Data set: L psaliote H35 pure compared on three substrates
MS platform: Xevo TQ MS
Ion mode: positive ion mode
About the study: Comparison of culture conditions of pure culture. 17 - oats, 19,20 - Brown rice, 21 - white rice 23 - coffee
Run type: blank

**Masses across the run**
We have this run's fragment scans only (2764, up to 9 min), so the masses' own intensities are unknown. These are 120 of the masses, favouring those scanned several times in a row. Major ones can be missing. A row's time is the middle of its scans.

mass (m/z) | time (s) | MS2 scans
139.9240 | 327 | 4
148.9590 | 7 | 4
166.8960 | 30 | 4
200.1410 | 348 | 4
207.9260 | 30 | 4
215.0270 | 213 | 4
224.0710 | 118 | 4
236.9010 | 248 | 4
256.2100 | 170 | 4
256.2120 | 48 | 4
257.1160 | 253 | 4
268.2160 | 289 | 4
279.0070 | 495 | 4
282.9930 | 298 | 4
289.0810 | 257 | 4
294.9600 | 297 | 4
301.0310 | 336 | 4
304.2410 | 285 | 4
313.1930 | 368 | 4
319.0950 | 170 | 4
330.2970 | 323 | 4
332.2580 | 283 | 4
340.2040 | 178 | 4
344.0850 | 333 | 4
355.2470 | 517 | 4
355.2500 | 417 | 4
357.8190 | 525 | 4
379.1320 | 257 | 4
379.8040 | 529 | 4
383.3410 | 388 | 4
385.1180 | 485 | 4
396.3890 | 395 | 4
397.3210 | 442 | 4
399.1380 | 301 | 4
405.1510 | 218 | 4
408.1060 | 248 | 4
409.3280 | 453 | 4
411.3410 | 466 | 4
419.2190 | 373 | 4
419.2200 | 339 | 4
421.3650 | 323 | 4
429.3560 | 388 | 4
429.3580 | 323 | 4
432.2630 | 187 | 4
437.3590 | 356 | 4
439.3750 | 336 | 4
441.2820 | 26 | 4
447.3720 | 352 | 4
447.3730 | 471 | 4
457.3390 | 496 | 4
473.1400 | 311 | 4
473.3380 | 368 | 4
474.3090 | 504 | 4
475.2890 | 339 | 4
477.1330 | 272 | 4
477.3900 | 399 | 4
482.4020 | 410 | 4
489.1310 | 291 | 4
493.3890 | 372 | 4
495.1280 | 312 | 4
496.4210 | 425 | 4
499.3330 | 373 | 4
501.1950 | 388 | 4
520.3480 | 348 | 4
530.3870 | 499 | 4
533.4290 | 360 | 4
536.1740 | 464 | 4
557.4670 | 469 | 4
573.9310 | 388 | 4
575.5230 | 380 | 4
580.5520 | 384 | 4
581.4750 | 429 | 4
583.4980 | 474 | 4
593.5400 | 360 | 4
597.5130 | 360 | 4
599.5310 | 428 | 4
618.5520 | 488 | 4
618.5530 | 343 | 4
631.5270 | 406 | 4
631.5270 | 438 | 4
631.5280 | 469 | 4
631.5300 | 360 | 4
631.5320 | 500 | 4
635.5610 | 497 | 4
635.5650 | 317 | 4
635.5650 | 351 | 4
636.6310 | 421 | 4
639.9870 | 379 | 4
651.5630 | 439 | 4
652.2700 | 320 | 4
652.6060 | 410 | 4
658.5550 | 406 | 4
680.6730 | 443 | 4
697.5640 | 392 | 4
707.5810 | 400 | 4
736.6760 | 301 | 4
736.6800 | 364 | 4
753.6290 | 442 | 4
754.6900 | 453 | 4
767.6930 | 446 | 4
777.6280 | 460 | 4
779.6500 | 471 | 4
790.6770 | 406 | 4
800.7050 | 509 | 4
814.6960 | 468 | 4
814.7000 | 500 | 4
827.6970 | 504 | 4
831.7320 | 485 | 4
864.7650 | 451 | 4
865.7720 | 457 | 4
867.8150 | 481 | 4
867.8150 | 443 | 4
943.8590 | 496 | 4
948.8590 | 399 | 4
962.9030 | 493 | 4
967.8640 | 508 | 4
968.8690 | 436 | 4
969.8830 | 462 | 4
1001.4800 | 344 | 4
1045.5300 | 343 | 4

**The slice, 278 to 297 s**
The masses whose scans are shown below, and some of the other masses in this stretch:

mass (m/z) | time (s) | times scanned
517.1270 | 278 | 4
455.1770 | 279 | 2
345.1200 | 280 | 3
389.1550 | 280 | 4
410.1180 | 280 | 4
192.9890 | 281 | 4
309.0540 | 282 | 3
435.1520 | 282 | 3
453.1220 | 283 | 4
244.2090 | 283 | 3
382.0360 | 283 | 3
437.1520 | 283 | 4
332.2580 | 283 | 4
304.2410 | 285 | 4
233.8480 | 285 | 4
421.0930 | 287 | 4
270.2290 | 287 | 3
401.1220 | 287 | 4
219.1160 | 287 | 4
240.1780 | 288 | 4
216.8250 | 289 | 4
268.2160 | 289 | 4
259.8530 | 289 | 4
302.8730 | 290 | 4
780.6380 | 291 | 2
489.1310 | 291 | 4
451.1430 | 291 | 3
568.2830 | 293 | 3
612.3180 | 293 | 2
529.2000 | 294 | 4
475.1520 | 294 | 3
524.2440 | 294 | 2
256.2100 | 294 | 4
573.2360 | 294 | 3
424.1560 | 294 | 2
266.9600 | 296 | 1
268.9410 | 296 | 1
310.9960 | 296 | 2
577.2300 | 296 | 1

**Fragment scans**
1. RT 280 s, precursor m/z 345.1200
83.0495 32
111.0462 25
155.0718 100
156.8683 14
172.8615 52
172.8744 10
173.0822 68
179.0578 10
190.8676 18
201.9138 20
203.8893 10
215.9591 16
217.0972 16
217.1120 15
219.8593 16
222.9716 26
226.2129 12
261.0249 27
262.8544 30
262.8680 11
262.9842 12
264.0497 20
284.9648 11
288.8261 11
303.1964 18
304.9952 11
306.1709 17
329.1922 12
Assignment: No confident formula. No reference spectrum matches.

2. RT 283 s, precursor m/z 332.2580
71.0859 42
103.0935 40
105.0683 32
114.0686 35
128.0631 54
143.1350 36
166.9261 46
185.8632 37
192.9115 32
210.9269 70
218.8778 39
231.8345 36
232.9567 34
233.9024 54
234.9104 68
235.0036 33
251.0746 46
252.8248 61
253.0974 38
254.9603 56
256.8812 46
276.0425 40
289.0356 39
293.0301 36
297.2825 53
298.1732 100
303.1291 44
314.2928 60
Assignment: Ion formula probably C21H34NO2+. A better scan would help confirm this.

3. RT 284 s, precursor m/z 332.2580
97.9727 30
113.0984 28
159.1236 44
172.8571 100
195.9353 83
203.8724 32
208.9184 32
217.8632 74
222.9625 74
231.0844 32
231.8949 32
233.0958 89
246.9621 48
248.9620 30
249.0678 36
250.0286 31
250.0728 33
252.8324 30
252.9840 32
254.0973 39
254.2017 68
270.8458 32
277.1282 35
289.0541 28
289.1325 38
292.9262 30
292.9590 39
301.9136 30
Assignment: Ion formula probably C21H34NO2+. A better scan would help confirm this.

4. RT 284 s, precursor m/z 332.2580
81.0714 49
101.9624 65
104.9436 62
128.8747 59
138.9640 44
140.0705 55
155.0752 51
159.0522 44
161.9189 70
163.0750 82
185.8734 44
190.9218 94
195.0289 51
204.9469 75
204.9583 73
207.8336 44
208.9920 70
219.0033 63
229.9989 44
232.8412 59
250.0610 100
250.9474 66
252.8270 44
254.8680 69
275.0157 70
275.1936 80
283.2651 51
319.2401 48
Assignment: Ion formula probably C21H34NO2+. A better scan would help confirm this. Some main peaks are unassigned, so the spectrum may be mixed.

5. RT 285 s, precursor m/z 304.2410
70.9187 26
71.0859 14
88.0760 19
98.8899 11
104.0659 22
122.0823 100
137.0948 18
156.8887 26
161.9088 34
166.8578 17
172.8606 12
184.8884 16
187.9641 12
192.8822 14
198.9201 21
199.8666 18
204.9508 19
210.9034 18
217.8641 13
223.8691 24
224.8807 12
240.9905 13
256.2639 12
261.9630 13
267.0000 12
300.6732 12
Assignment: No confident formula. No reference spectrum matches.

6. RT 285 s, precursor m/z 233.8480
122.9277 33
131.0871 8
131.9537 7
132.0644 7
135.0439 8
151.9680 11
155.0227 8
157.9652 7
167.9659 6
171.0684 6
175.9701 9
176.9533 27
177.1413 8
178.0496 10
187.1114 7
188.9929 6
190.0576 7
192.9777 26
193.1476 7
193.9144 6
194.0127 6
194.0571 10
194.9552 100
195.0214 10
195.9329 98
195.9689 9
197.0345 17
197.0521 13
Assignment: Ion formula probably C4BrCl2NNa+. A better scan would help confirm this. Some main peaks are unassigned, so the spectrum may be mixed.

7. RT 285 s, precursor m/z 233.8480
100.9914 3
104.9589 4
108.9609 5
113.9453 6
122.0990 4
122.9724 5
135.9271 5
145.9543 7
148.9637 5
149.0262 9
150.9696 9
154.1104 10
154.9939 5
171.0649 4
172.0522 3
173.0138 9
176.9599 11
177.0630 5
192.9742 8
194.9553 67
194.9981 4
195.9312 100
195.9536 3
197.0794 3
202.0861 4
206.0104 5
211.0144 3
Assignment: Ion formula probably C4BrCl2NNa+. A better scan would help confirm this. Some main peaks are unassigned, so the spectrum may be mixed.

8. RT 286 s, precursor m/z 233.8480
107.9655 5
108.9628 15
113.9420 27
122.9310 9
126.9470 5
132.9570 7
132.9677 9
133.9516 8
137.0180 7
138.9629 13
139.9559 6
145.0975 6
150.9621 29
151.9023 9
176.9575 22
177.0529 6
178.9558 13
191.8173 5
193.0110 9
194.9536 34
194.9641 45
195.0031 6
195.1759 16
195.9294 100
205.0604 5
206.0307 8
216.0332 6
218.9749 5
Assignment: Likely inorganic or metal-containing ion.

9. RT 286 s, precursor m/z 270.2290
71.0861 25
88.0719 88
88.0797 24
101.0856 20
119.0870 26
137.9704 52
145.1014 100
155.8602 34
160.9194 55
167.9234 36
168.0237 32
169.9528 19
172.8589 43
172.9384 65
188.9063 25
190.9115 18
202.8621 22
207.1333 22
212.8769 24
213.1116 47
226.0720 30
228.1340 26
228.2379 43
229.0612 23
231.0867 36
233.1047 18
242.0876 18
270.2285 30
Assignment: No confident formula. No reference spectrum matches.

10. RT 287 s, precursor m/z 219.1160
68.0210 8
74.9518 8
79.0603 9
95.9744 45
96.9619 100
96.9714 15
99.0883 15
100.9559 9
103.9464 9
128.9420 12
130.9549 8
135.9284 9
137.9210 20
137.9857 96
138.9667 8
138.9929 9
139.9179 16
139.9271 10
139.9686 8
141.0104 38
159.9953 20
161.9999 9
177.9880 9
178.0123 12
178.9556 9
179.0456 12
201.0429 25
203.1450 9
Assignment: No confident formula. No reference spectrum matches.

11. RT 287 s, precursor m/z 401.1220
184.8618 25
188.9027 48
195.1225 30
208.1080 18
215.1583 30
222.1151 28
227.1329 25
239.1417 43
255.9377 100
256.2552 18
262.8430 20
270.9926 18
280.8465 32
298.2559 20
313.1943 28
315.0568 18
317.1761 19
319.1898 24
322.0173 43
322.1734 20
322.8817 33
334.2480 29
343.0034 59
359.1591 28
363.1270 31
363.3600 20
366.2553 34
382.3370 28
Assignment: Ion formula probably C19H22NaO8+.

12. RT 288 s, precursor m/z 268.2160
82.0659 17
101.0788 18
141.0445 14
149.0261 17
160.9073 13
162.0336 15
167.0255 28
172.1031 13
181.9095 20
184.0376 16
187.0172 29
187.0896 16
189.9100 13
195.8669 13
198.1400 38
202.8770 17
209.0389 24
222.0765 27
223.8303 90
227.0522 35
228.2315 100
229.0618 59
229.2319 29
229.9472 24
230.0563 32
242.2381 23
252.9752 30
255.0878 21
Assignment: No confident formula. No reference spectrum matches.

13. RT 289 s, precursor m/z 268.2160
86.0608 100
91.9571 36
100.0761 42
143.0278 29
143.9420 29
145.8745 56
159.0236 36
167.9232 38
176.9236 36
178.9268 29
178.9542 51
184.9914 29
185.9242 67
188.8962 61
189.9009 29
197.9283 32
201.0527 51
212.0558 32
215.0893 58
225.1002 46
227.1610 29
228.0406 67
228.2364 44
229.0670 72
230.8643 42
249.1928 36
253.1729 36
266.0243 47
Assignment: No confident formula. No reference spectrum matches.

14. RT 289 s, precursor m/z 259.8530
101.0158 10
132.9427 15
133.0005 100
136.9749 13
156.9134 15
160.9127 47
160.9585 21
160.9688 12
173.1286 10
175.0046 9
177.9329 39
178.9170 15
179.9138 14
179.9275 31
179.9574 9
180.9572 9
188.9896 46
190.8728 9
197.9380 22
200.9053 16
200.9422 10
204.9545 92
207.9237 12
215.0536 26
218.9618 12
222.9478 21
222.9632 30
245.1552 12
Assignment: Likely inorganic or metal-containing ion.

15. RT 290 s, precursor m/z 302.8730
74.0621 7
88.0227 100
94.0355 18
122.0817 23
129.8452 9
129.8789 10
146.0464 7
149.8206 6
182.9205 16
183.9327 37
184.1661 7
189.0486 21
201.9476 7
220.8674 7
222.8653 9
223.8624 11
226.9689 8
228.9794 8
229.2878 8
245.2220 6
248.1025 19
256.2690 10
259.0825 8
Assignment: No confident formula. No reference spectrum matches.

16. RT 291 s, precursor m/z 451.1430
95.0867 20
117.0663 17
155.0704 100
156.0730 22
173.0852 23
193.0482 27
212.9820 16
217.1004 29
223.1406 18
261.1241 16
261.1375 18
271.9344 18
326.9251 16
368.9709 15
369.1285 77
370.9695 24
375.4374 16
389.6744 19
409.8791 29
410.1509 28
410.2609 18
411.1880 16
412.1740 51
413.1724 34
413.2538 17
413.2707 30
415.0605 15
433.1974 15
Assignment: Ion formula probably C25H24ClN2O4+. Some main peaks are unassigned, so the spectrum may be mixed.

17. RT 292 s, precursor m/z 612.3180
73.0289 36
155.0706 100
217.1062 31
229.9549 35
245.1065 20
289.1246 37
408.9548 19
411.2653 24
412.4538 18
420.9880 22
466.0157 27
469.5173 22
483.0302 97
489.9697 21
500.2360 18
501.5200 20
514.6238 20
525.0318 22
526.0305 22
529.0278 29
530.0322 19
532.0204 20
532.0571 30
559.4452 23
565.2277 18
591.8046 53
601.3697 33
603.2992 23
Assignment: No confident formula. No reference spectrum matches.

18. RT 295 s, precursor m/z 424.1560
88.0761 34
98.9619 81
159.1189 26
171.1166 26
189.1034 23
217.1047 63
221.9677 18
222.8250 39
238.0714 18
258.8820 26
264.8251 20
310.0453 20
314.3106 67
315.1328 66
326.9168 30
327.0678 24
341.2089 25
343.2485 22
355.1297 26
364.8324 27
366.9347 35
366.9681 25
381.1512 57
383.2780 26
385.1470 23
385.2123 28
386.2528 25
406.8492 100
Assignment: Mass differences fit HNCO to 381.1512. No confident formula. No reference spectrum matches.

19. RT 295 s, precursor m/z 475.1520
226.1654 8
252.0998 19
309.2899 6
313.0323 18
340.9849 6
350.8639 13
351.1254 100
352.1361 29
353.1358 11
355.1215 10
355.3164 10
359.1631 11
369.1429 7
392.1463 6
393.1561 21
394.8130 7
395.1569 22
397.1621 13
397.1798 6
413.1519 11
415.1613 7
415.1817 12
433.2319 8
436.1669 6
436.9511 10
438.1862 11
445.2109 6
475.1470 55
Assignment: Formula candidates: C21H28N2NaO7S+, score 0.11. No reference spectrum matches.

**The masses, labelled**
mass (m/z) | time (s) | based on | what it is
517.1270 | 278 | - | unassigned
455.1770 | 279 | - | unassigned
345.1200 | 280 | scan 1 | unassigned
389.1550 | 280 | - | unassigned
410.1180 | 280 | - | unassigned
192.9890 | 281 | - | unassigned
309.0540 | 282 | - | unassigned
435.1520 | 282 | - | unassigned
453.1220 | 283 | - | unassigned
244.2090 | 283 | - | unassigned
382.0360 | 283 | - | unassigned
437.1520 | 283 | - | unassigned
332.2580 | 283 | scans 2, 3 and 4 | tentatively C21H34NO2+
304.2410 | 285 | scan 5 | unassigned
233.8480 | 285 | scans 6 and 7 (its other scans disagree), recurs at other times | tentatively C4BrCl2NNa+ (the spectrum may be mixed) (perhaps background, or a peak's tail)
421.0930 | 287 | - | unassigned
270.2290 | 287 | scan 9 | unassigned
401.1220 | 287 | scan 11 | tentatively C19H22NaO8+
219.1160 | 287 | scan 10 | unassigned
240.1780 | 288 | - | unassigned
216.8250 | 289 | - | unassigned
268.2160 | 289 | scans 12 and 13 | unassigned
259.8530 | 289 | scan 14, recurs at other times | probably an inorganic or metal-containing ion (perhaps background, or a peak's tail)
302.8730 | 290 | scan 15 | unassigned
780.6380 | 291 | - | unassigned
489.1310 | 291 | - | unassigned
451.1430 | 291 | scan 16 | tentatively C25H24ClN2O4+ (the spectrum may be mixed)
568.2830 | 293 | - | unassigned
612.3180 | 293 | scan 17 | unassigned
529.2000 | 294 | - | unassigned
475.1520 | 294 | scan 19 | unassigned
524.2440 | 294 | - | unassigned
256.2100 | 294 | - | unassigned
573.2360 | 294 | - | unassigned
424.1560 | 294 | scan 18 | unassigned
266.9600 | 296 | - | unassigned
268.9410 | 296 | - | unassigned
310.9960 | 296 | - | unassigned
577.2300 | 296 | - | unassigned